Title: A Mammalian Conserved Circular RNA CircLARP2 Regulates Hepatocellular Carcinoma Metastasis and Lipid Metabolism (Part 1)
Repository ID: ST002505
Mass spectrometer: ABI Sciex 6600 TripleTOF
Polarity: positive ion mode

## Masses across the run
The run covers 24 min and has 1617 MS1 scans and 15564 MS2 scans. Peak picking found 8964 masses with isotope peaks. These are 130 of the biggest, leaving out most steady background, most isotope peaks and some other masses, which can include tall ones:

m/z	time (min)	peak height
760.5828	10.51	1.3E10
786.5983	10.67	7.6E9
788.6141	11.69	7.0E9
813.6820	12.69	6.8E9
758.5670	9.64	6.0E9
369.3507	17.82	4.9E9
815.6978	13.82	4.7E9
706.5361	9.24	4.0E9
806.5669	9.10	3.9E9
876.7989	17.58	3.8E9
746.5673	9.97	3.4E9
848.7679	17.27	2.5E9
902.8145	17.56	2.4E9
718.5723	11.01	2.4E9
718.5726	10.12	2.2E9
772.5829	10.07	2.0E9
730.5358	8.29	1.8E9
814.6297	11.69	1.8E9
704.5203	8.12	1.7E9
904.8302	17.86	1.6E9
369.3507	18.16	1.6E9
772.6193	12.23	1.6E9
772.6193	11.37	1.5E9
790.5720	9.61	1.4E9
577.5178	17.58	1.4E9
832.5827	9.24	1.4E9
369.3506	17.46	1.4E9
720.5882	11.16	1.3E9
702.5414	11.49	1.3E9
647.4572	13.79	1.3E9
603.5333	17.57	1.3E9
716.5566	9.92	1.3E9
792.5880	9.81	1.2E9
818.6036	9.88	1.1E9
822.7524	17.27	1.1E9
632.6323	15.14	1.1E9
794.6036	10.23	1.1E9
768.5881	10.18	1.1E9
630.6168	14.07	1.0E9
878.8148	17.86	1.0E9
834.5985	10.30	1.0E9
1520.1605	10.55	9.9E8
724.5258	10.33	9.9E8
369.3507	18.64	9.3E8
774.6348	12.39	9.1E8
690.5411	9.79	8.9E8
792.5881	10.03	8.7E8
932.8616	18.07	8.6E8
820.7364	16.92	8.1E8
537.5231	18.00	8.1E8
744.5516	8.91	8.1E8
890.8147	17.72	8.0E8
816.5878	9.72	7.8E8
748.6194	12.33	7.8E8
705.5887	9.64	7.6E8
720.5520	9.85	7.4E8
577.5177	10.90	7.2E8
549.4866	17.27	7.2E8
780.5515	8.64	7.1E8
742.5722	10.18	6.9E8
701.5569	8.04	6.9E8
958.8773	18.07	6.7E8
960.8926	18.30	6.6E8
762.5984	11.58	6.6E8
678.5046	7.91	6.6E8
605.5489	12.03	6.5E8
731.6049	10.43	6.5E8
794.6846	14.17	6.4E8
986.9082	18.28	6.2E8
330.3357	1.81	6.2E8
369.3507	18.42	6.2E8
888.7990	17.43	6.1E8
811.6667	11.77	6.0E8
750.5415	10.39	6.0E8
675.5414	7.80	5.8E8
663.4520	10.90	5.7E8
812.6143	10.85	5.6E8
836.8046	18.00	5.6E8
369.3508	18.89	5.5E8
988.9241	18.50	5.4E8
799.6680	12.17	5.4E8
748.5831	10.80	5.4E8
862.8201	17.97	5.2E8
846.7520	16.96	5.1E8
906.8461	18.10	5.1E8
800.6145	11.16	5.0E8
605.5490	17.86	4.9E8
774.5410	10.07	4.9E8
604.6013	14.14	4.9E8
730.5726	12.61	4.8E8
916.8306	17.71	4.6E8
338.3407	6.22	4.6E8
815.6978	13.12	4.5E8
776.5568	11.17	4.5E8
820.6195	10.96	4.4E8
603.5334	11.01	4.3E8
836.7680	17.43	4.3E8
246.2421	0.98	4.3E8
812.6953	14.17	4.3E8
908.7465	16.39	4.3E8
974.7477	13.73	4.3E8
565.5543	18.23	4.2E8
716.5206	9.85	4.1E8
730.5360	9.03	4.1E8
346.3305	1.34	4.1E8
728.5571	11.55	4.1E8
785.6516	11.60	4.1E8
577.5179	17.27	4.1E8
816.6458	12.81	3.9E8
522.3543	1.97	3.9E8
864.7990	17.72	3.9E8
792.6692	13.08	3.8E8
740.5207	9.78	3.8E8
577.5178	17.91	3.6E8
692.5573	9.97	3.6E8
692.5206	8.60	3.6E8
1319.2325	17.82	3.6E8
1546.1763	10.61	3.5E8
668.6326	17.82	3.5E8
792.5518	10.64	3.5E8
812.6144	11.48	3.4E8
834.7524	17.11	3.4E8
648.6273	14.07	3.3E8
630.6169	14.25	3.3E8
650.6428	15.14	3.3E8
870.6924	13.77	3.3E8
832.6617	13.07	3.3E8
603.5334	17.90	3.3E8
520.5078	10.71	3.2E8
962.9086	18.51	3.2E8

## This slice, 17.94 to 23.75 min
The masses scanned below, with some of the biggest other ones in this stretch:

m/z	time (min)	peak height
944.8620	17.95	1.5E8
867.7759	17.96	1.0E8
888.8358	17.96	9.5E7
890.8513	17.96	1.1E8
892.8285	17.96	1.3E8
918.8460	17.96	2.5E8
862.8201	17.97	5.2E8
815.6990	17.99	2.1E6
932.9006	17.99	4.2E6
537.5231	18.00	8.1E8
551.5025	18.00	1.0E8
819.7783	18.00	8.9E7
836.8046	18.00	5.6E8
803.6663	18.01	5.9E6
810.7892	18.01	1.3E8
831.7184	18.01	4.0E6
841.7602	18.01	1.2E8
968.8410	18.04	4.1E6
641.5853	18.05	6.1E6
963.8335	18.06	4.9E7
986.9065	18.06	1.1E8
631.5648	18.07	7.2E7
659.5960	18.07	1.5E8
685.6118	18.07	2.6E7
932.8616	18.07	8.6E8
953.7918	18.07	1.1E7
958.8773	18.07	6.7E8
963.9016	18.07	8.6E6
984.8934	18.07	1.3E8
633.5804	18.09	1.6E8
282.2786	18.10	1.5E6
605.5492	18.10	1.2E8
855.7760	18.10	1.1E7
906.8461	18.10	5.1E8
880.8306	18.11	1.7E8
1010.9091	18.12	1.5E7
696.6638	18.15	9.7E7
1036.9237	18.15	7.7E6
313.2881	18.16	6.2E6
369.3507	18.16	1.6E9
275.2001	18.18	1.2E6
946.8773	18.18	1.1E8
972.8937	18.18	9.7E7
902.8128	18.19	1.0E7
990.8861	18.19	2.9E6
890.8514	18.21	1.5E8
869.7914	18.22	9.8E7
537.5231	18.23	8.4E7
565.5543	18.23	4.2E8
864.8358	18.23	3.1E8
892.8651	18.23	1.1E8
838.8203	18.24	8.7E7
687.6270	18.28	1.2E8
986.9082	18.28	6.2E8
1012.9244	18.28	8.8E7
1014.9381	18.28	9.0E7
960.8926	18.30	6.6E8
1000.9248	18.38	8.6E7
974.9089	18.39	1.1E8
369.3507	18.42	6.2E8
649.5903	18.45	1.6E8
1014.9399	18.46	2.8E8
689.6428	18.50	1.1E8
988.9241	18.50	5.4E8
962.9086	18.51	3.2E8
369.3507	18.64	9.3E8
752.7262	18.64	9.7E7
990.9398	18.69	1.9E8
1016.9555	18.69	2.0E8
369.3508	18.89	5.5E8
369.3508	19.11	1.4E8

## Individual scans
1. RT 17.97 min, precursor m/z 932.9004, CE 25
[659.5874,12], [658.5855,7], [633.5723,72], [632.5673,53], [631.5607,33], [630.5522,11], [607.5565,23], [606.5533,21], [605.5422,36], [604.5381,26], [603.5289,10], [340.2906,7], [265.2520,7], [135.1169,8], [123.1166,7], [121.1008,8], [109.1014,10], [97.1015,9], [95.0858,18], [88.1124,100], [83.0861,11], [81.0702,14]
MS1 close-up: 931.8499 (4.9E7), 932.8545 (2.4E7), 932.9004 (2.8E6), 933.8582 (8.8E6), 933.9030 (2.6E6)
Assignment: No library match. No confident formula. Fragments with one fitting formula: 135.1169 C10H15+, 123.1166 C9H15+, 121.1008 C9H13+, 109.1014 C8H13+, 97.1015 C7H13+, 95.0858 C7H11+, 88.1124 C5H14N+, 83.0861 C6H11+, 81.0702 C6H9+. The spectrum may be mixed.

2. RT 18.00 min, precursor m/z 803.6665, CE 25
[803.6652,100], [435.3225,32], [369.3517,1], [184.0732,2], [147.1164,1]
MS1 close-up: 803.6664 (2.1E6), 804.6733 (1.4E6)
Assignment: Probably CE 28:6, C55H88O2, as [M+Na]+. Another ion of the same compound would help confirm this. Confidence 0.75.
Peak formulas, by exact mass:
- 369.3517 C27H45+
- 435.3225 C28H44NaO2+
- 803.6652 precursor

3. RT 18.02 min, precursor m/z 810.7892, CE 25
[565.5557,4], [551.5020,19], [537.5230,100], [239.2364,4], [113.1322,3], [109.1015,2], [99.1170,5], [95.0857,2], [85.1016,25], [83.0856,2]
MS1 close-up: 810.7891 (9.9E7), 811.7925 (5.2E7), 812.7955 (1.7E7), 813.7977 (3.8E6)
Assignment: C51H100O5, seen as [M+NH4]+: TG O-48:0. Sum composition; the individual chains are not resolved. (ether triacylglycerol).
Peak formulas, by exact mass:
- 83.0856 C6H11+
- 85.1016 C6H13+
- 95.0857 C7H11+
- 99.1170 C7H15+
- 109.1015 C8H13+
- 113.1322 C8H17+
- 239.2364 C16H31O+
- 537.5230 C35H69O3+
- 565.5557 C37H73O3+

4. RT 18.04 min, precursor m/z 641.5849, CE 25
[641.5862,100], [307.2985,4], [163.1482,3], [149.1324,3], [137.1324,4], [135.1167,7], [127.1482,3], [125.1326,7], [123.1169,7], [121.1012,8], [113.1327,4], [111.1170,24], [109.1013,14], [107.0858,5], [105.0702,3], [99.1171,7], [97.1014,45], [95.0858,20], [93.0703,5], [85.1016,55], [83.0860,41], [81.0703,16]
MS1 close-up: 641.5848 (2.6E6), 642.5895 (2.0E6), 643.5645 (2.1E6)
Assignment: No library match. Tentative formulas, best first: C43H77O3+, score 0.90. The first would be C43H76O3 as [M+H]+. Under C43H77O3+: fragments: 163.1482 C12H19+, 149.1324 C11H17+, 137.1324 C10H17+, 135.1167 C10H15+, 127.1482 C9H19+, 125.1326 C9H17+, 123.1169 C9H15+, 121.1012 C9H13+, 113.1327 C8H17+, 111.1170 C8H15+, 109.1013 C8H13+, 107.0858 C8H11+, 105.0702 C8H9+, 99.1171 C7H15+, 97.1014 C7H13+, 95.0858 C7H11+, 93.0703 C7H9+, 85.1016 C6H13+, 83.0860 C6H11+, 81.0703 C6H9+.

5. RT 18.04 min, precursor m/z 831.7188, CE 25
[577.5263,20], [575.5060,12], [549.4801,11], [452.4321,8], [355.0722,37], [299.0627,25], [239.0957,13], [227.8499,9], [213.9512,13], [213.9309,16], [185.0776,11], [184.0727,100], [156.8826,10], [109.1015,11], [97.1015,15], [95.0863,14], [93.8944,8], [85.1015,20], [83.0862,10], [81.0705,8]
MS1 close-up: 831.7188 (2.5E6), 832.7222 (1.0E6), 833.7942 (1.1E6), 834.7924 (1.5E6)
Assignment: Appears at about the same time as scan 3, and together they fit one molecule, C51H100O5, as [M+NH4]+ there and [M+K]+ here. Without that clue: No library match. No confident formula. Fragments with one fitting formula: 109.1015 C8H13+, 97.1015 C7H13+, 85.1015 C6H13+.

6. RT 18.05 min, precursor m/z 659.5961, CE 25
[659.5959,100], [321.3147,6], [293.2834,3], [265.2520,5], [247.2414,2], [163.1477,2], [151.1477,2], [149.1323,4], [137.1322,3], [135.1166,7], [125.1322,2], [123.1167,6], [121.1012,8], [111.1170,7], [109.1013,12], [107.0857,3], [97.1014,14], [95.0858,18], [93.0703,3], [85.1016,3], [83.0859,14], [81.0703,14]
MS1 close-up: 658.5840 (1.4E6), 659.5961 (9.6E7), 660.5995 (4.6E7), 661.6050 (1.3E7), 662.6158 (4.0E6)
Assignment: Composition C43H79O4+; not identified further. Confidence 0.99. Class: Glycerolipids.
Peak formulas, by exact mass:
- 81.0703 C6H9+
- 83.0859 C6H11+
- 85.1016 C6H13+
- 93.0703 C7H9+
- 95.0858 C7H11+
- 97.1014 C7H13+
- 107.0857 C8H11+
- 109.1013 C8H13+
- 111.1170 C8H15+
- 121.1012 C9H13+
- 123.1167 C9H15+
- 125.1322 C9H17+
- 135.1166 C10H15+
- 137.1322 C10H17+
- 149.1323 C11H17+
- 151.1477 C11H19+
- 163.1477 C12H19+
- 247.2414 C18H31+
- 265.2520 C18H33O+
- 293.2834 C20H37O+
- 321.3147 C22H41O+
- 659.5959 precursor

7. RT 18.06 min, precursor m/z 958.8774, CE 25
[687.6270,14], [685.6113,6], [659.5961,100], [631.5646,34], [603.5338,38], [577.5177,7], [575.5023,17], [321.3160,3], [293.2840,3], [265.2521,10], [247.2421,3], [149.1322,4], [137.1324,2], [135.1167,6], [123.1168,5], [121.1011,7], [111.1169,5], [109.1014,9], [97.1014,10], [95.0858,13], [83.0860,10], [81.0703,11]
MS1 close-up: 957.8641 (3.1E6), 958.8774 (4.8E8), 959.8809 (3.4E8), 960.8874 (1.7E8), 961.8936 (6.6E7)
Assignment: Lipid: TG 58:3 (C61H112O6, [M+NH4]+).
Peak formulas, by exact mass:
- 81.0703 C6H9+
- 83.0860 C6H11+
- 95.0858 C7H11+
- 97.1014 C7H13+
- 109.1014 C8H13+
- 111.1169 C8H15+
- 121.1011 C9H13+
- 123.1168 C9H15+
- 135.1167 C10H15+
- 265.2521 C18H33O+
- 575.5023 C37H67O4+
- 577.5177 C37H69O4+
- 603.5338 C39H71O4+
- 631.5646 C41H75O4+
- 659.5961 C43H79O4+
- 685.6113 C45H81O4+
- 687.6270 C45H83O4+

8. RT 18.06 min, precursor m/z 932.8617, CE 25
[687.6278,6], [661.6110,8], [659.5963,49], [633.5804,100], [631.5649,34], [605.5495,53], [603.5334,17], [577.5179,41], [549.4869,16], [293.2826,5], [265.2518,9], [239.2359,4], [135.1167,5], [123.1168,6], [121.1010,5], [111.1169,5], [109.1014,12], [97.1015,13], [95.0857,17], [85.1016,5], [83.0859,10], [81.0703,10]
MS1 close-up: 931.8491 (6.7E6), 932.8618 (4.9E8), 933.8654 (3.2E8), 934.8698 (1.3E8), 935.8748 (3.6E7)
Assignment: triacylglycerol; TG 56:2; C59H110O6; [M+NH4]+. Only the total of carbons and double bonds is known.
Peak formulas, by exact mass:
- 81.0703 C6H9+
- 83.0859 C6H11+
- 85.1016 C6H13+
- 95.0857 C7H11+
- 97.1015 C7H13+
- 109.1014 C8H13+
- 111.1169 C8H15+
- 121.1010 C9H13+
- 123.1168 C9H15+
- 135.1167 C10H15+
- 549.4869 C35H65O4+
- 577.5179 C37H69O4+
- 603.5334 C39H71O4+
- 605.5495 C39H73O4+
- 631.5649 C41H75O4+
- 633.5804 C41H77O4+
- 659.5963 C43H79O4+
- 687.6278 C45H83O4+

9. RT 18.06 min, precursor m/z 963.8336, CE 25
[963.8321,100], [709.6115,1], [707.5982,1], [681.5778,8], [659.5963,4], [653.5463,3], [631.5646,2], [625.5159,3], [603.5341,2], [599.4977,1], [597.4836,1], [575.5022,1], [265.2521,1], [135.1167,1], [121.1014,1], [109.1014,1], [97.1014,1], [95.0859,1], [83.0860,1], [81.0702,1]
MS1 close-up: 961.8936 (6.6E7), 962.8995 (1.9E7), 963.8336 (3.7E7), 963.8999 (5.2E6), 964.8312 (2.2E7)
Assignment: Comes out with scan 7, and together they fit one molecule, C61H112O6, as [M+NH4]+ there and [M+Na]+ here. The ion is then C61H112NaO6+.
Peak formulas, by exact mass:
- 81.0702 C6H9+
- 83.0860 C6H11+
- 95.0859 C7H11+
- 97.1014 C7H13+
- 109.1014 C8H13+
- 121.1014 C9H13+
- 135.1167 C10H15+
- 265.2521 C18H33O+
- 625.5159 C39H70NaO4+
- 653.5463 C41H74NaO4+
- 681.5778 C43H78NaO4+
- 963.8321 precursor

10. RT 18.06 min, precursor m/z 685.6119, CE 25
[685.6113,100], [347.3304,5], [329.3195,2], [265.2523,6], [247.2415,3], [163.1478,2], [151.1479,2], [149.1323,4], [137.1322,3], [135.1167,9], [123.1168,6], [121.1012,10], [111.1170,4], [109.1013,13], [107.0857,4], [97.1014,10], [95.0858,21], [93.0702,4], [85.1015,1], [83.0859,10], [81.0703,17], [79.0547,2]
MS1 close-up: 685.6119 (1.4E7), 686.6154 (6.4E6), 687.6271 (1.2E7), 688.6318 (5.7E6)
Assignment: Level 4: C45H81O4+.
Peak formulas, by exact mass:
- 79.0547 C6H7+
- 81.0703 C6H9+
- 83.0859 C6H11+
- 85.1015 C6H13+
- 93.0702 C7H9+
- 95.0858 C7H11+
- 97.1014 C7H13+
- 107.0857 C8H11+
- 109.1013 C8H13+
- 111.1170 C8H15+
- 121.1012 C9H13+
- 123.1168 C9H15+
- 135.1167 C10H15+
- 137.1322 C10H17+
- 149.1323 C11H17+
- 151.1479 C11H19+
- 163.1478 C12H19+
- 247.2415 C18H31+
- 265.2523 C18H33O+
- 347.3304 C24H43O+
- 685.6113 precursor

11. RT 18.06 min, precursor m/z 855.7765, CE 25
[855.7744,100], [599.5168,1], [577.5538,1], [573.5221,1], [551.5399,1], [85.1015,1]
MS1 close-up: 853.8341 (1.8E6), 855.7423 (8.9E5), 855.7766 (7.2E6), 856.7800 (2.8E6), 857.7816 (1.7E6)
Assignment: Tentative composition C54H104NaO5+.
Peak formulas, by exact mass:
- 85.1015 C6H13+
- 551.5399 C36H71O3+
- 573.5221 C36H70NaO3+
- 577.5538 C36H74NaO3+
- 855.7744 precursor

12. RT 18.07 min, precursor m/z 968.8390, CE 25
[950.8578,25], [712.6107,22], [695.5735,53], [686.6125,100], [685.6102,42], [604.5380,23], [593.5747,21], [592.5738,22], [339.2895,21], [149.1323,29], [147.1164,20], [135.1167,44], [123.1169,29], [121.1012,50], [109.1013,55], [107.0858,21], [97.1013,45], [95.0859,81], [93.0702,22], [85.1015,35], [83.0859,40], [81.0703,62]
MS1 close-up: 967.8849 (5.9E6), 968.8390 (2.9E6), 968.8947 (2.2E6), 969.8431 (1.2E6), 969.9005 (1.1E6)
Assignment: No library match. No confident formula. Fragments with one fitting formula: 149.1323 C11H17+, 135.1167 C10H15+, 123.1169 C9H15+, 121.1012 C9H13+, 109.1013 C8H13+, 107.0858 C8H11+, 97.1013 C7H13+, 95.0859 C7H11+, 93.0702 C7H9+, 85.1015 C6H13+, 83.0859 C6H11+, 81.0703 C6H9+.

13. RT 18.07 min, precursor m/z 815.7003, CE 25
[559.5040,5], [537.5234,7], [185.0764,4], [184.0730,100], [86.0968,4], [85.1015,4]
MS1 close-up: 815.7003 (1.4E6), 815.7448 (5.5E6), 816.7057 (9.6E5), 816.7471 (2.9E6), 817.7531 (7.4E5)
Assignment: [M+H]+ of SM 42:1;O2, C47H95N2O6P. Confidence 0.91.
Peak formulas, by exact mass:
- 85.1015 C6H13+
- 184.0730 C5H15NO4P+
- 537.5234 C35H69O3+

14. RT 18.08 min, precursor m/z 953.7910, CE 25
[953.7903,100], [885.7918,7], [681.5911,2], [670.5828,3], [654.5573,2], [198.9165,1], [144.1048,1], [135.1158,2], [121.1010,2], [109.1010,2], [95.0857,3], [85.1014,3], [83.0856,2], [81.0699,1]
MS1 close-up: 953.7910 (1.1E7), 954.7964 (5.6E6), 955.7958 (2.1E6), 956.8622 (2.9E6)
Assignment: Elutes with scan 8, and the two masses fit one molecule, C59H110O6, as [M+NH4]+ there and [M+K]+ here. The ion is then C59H110KO6+.
Peak formulas, by exact mass:
- 81.0699 C6H9+
- 83.0856 C6H11+
- 85.1014 C6H13+
- 95.0857 C7H11+
- 109.1010 C8H13+
- 121.1010 C9H13+
- 885.7918 C57H105O6+ loss of C2H5K
- 953.7903 precursor

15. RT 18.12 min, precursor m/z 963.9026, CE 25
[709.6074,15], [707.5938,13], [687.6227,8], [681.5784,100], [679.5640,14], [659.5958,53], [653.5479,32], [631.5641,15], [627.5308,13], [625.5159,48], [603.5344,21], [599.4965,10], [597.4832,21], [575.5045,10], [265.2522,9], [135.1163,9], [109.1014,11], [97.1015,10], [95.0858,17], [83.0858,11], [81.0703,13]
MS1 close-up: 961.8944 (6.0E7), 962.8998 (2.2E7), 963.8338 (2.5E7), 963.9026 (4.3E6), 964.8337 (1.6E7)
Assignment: Tentative composition C60H119N2O6+. Another ion of the same compound would help confirm this. Confidence 0.89. The spectrum may be mixed.
Peak formulas, by exact mass:
- 81.0703 C6H9+
- 83.0858 C6H11+
- 95.0858 C7H11+
- 97.1015 C7H13+
- 109.1014 C8H13+
- 135.1163 C10H15+
- 265.2522 C18H33O+
- 597.4832 C34H65N2O6+
- 625.5159 C36H69N2O6+
- 627.5308 C36H71N2O6+
- 631.5641 C36H75N2O6+
- 653.5479 C38H73N2O6+
- 659.5958 C38H79N2O6+
- 681.5784 C40H77N2O6+
- 709.6074 C42H81N2O6+

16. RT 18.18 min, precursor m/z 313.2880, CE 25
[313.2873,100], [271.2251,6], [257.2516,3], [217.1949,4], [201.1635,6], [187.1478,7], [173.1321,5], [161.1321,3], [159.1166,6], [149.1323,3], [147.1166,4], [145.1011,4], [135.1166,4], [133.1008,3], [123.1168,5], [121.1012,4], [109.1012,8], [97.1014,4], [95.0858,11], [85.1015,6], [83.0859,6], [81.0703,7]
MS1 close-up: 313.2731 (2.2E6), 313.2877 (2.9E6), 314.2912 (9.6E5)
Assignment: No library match. Tentative formulas, best first: C23H37+, score 0.89. Under C23H37+: assigned product ions: 217.1949 C16H25+, 201.1635 C15H21+, 187.1478 C14H19+, 173.1321 C13H17+, 161.1321 C12H17+, 159.1166 C12H15+, 149.1323 C11H17+, 147.1166 C11H15+, 145.1011 C11H13+, 135.1166 C10H15+, 133.1008 C10H13+, 123.1168 C9H15+, 121.1012 C9H13+, 109.1012 C8H13+, 97.1014 C7H13+, 95.0858 C7H11+, 85.1015 C6H13+, 83.0859 C6H11+, 81.0703 C6H9+.

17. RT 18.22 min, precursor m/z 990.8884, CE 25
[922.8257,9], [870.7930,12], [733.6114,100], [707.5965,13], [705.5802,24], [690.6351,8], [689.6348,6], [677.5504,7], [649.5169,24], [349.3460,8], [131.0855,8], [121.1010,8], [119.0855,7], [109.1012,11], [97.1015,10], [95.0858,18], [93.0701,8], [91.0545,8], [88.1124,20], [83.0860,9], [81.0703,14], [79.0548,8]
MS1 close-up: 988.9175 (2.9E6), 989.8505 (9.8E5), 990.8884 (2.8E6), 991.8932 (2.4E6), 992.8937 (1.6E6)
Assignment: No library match. No confident formula. Fragments with one fitting formula: 131.0855 C10H11+, 121.1010 C9H13+, 119.0855 C9H11+, 109.1012 C8H13+, 97.1015 C7H13+, 95.0858 C7H11+, 93.0701 C7H9+, 91.0545 C7H7+, 88.1124 C5H14N+, 83.0860 C6H11+, 81.0703 C6H9+, 79.0548 C6H7+.

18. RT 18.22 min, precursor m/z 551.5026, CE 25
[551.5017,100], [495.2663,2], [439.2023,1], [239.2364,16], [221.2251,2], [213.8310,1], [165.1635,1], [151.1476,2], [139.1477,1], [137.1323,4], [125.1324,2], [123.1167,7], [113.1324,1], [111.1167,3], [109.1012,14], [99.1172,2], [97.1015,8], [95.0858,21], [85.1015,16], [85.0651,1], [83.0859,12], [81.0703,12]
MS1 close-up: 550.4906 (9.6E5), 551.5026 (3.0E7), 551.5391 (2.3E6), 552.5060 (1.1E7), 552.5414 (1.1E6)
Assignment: Composition C35H67O4+; not identified further. Confidence 1.00. Class: Glycerolipids.
Peak formulas, by exact mass:
- 81.0703 C6H9+
- 83.0859 C6H11+
- 85.1015 C6H13+
- 95.0858 C7H11+
- 97.1015 C7H13+
- 99.1172 C7H15+
- 109.1012 C8H13+
- 111.1167 C8H15+
- 113.1324 C8H17+
- 123.1167 C9H15+
- 125.1324 C9H17+
- 137.1323 C10H17+
- 151.1476 C11H19+
- 165.1635 C12H21+
- 239.2364 C16H31O+
- 551.5017 precursor

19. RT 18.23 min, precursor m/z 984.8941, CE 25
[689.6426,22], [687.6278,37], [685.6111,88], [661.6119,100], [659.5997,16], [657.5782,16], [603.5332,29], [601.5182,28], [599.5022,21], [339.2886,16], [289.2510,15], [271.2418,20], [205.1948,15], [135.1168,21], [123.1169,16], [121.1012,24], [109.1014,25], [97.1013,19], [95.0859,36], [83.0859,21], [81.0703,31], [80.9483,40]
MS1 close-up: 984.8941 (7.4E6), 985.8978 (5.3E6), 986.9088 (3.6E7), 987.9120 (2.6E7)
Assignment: triacylglycerol; TG 60:4; C63H114O6; [M+NH4]+.
Peak formulas, by exact mass:
- 81.0703 C6H9+
- 83.0859 C6H11+
- 95.0859 C7H11+
- 97.1013 C7H13+
- 109.1014 C8H13+
- 121.1012 C9H13+
- 123.1169 C9H15+
- 135.1168 C10H15+
- 205.1948 C15H25+
- 271.2418 C20H31+
- 339.2886 C21H39O3+
- 599.5022 C39H67O4+
- 601.5182 C39H69O4+
- 603.5332 C39H71O4+
- 659.5997 C43H79O4+
- 661.6119 C43H81O4+
- 687.6278 C45H83O4+
- 689.6426 C45H85O4+

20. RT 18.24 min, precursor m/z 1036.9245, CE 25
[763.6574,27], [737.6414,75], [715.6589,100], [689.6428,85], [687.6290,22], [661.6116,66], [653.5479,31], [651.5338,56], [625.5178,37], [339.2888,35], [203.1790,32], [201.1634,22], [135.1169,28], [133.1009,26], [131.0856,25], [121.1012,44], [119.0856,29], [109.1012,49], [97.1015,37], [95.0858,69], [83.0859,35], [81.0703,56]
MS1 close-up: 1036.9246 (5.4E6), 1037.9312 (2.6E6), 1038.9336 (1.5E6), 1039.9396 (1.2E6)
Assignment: Tentative composition C67H122NO6+.
Peak formulas, by exact mass:
- 81.0703 C6H9+
- 83.0859 C6H11+
- 95.0858 C7H11+
- 97.1015 C7H13+
- 109.1012 C8H13+
- 119.0856 C9H11+
- 121.1012 C9H13+
- 131.0856 C10H11+
- 133.1009 C10H13+
- 135.1169 C10H15+
- 201.1634 C15H21+
- 203.1790 C15H23+
- 339.2888 C21H39O3+
- 625.5178 C41H69O4+
- 651.5338 C43H71O4+
- 661.6116 C43H81O4+
- 687.6290 C45H83O4+
- 689.6428 C45H85O4+
- 715.6589 C47H87O4+

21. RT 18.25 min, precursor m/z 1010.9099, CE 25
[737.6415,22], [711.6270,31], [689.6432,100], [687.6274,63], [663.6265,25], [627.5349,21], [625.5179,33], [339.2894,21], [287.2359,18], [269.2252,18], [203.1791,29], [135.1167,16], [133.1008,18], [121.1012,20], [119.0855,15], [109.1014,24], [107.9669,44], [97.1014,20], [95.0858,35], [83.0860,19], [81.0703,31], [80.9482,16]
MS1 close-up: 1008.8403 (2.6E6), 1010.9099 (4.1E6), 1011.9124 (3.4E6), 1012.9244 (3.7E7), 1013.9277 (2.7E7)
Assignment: [M+NH4]+ of TG 62:5, C65H116O6 (rule-based lipid annotation). Only the total of carbons and double bonds is known.
Peak formulas, by exact mass:
- 81.0703 C6H9+
- 83.0860 C6H11+
- 95.0858 C7H11+
- 97.1014 C7H13+
- 109.1014 C8H13+
- 119.0855 C9H11+
- 121.1012 C9H13+
- 133.1008 C10H13+
- 135.1167 C10H15+
- 203.1791 C15H23+
- 339.2894 C21H39O3+
- 625.5179 C41H69O4+
- 627.5349 C41H71O4+
- 687.6274 C45H83O4+
- 689.6432 C45H85O4+
- 711.6270 C47H83O4+

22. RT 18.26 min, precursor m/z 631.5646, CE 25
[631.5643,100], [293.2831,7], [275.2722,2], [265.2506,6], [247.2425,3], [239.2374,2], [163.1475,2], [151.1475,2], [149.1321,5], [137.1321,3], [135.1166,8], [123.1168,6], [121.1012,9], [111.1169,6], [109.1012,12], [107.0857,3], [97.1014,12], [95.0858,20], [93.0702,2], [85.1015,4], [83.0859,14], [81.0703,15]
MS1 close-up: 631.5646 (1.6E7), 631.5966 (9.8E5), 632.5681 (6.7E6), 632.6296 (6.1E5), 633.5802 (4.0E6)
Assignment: Elutes with scan 7, which has this ion among its fragments, so it may be a piece broken off in the ion source. From this scan alone: Composition C41H75O4+; not identified further. Confidence 0.95. Class: Glycerolipids.
Peak formulas, by exact mass:
- 81.0703 C6H9+
- 83.0859 C6H11+
- 85.1015 C6H13+
- 93.0702 C7H9+
- 95.0858 C7H11+
- 97.1014 C7H13+
- 107.0857 C8H11+
- 109.1012 C8H13+
- 111.1169 C8H15+
- 121.1012 C9H13+
- 123.1168 C9H15+
- 135.1166 C10H15+
- 137.1321 C10H17+
- 149.1321 C11H17+
- 151.1475 C11H19+
- 163.1475 C12H19+
- 239.2374 C16H31O+
- 247.2425 C18H31+
- 631.5643 precursor

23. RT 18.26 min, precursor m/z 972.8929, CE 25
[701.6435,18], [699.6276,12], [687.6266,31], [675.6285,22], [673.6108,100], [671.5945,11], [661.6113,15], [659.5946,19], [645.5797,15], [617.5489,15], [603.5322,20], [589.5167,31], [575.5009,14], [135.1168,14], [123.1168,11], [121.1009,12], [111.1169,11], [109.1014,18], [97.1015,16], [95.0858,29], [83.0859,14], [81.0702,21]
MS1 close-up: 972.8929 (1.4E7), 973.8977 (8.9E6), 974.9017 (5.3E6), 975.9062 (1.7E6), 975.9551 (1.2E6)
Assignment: Level 3: TG 59:3 | C62H114O6 | [M+NH4]+.
Peak formulas, by exact mass:
- 81.0702 C6H9+
- 83.0859 C6H11+
- 95.0858 C7H11+
- 97.1015 C7H13+
- 109.1014 C8H13+
- 111.1169 C8H15+
- 121.1009 C9H13+
- 123.1168 C9H15+
- 135.1168 C10H15+
- 617.5489 C40H73O4+
- 661.6113 C43H81O4+
- 675.6285 C44H83O4+
- 699.6276 C46H83O4+
- 701.6435 C46H85O4+

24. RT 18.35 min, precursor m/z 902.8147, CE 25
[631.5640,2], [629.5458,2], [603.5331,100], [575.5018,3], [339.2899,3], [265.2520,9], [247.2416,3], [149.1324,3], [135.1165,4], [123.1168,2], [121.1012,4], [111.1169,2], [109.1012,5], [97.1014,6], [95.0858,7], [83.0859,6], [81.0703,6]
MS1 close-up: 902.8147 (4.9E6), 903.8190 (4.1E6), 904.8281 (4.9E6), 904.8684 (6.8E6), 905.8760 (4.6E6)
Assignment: [M+NH4]+ of TG 54:3, C57H104O6 (rule-based lipid annotation).
Peak formulas, by exact mass:
- 81.0703 C6H9+
- 83.0859 C6H11+
- 95.0858 C7H11+
- 97.1014 C7H13+
- 109.1012 C8H13+
- 135.1165 C10H15+
- 265.2520 C18H33O+

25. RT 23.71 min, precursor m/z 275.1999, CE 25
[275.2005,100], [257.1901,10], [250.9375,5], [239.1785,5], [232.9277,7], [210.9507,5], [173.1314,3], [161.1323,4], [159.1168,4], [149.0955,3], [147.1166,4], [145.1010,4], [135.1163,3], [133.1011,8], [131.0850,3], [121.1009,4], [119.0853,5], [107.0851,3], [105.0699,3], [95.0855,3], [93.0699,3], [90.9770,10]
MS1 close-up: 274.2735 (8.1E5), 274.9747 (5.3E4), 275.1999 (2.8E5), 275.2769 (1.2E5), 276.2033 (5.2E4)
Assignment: Composition C18H27O2+; not identified further. Confidence 1.00.
Peak formulas, by exact mass:
- 93.0699 C7H9+ loss of C11H18O2
- 95.0855 C7H11+ loss of C11H16O2
- 105.0699 C8H9+ loss of C10H18O2
- 107.0851 C8H11+ loss of C10H16O2
- 119.0853 C9H11+ loss of C9H16O2
- 121.1009 C9H13+ loss of C9H14O2
- 131.0850 C10H11+ loss of C8H16O2
- 133.1011 C10H13+ loss of C8H14O2
- 135.1163 C10H15+ loss of C8H12O2
- 145.1010 C11H13+ loss of C7H14O2
- 147.1166 C11H15+ loss of C7H12O2
- 149.0955 C10H13O+ loss of C8H14O
- 159.1168 C12H15+ loss of C6H12O2
- 161.1323 C12H17+ loss of C6H10O2
- 257.1901 C18H25O+ loss of H2O
- 275.2005 precursor

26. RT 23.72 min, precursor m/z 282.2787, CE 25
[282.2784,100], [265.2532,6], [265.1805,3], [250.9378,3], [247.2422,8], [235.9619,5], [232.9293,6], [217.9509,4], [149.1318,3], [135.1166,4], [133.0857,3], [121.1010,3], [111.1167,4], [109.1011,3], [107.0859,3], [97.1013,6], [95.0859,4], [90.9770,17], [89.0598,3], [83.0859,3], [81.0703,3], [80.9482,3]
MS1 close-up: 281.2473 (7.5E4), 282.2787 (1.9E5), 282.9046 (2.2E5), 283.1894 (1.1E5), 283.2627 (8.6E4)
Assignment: Composition C18H36NO+; not identified further. Confidence 0.91.
Peak formulas, by exact mass:
- 81.0703 C6H9+
- 83.0859 C6H11+ loss of C12H25NO
- 95.0859 C7H11+ loss of C11H25NO
- 97.1013 C7H13+ loss of C11H23NO
- 107.0859 C8H11+
- 109.1011 C8H13+ loss of C10H23NO
- 111.1167 C8H15+ loss of C10H21NO
- 121.1010 C9H13+
- 135.1166 C10H15+
- 149.1318 C11H17+
- 247.2422 C18H31+ loss of H2O + NH3
- 265.2532 C18H33O+ loss of NH3
- 282.2784 precursor

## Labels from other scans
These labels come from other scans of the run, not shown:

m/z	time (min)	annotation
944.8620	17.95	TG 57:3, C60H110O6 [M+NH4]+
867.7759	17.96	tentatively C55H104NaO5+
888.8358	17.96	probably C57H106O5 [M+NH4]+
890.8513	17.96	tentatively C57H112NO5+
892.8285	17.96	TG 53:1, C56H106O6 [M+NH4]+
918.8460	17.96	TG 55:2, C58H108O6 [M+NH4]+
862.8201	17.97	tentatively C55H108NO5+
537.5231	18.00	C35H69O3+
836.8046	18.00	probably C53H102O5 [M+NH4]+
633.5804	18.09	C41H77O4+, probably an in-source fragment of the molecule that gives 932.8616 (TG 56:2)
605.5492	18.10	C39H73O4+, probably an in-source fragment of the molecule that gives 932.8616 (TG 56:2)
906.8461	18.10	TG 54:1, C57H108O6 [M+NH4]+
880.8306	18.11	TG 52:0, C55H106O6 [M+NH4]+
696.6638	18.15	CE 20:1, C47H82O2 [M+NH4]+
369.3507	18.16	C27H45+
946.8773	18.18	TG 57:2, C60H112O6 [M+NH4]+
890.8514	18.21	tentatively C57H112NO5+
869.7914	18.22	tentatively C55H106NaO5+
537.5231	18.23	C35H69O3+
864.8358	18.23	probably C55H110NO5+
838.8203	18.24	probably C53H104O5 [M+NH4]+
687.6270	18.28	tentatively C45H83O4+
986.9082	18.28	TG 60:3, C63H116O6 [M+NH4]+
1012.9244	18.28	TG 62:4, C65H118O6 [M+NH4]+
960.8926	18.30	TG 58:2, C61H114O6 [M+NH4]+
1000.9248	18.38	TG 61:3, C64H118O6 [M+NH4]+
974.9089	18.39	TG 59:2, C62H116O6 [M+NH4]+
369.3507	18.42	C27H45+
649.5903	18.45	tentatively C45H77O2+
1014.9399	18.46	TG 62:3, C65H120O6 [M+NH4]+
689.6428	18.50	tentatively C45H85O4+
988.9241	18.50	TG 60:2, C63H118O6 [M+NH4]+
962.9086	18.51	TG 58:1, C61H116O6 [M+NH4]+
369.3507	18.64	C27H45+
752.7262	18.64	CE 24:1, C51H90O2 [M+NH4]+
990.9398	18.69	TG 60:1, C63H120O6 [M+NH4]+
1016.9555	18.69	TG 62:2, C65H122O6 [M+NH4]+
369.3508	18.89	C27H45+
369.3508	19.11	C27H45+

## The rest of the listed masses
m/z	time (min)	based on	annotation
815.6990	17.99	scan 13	SM 42:1;O2, C47H95N2O6P [M+H]+
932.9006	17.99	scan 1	unlabelled
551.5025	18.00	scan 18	C35H67O4+
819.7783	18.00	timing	probably [M+H]+ of the molecule that gives 836.8046 (C53H102O5)
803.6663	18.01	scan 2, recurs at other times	likely CE 28:6, C55H88O2 [M+Na]+ (perhaps background, or a peak's tail)
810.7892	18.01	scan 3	putatively TG O-48:0, C51H100O5 [M+NH4]+
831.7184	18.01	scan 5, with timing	probably [M+K]+ of the molecule that gives 810.7892 (putatively TG O-48:0)
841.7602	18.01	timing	probably [M+Na]+ of the molecule that gives 836.8046 (C53H102O5)
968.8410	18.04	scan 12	unlabelled
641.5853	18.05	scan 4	unlabelled
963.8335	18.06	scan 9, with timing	probably [M+Na]+ of the molecule that gives 958.8773 (TG 58:3)
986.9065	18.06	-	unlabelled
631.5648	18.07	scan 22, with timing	C41H75O4+, probably an in-source fragment of the molecule that gives 932.8616 (TG 56:2)
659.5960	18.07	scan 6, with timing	C43H79O4+, probably an in-source fragment of the molecule that gives 932.8616 (TG 56:2)
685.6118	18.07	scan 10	C45H81O4+
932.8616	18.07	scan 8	TG 56:2, C59H110O6 [M+NH4]+
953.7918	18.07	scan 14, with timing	probably [M+K]+ of the molecule that gives 932.8616 (TG 56:2)
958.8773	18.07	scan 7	TG 58:3, C61H112O6 [M+NH4]+
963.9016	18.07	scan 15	tentatively C60H119N2O6+ (the spectrum may be mixed)
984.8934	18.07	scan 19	TG 60:4, C63H114O6 [M+NH4]+
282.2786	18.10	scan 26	C18H36NO+
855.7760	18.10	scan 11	tentatively C54H104NaO5+
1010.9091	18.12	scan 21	TG 62:5, C65H116O6 [M+NH4]+
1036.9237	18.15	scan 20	tentatively C67H122NO6+
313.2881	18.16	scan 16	unlabelled
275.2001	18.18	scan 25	C18H27O2+
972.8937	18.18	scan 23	TG 59:3, C62H114O6 [M+NH4]+
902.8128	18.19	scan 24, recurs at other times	TG 54:3, C57H104O6 [M+NH4]+ (perhaps background, or a peak's tail)
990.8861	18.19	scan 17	unlabelled
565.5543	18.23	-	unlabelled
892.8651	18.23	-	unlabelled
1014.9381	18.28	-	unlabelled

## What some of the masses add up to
- At 18.00 min, 3 masses probably come from one molecule, C53H102O5: 836.8046 [M+NH4]+, 819.7783 [M+H]+ and 841.7602 [M+Na]+.
- At 18.01 min, 2 masses probably come from one molecule, putatively TG O-48:0 (C51H100O5): 810.7892 [M+NH4]+ and 831.7184 [M+K]+.
- At 18.07 min, 6 masses probably come from one molecule, TG 56:2 (C59H110O6): 932.8616 [M+NH4]+, 953.7918 [M+K]+, 605.5492 fragment, 631.5648 fragment, 633.5804 fragment and 659.5960 fragment.
- At 18.07 min, 2 masses probably come from one molecule, TG 58:3 (C61H112O6): 958.8773 [M+NH4]+ and 963.8335 [M+Na]+.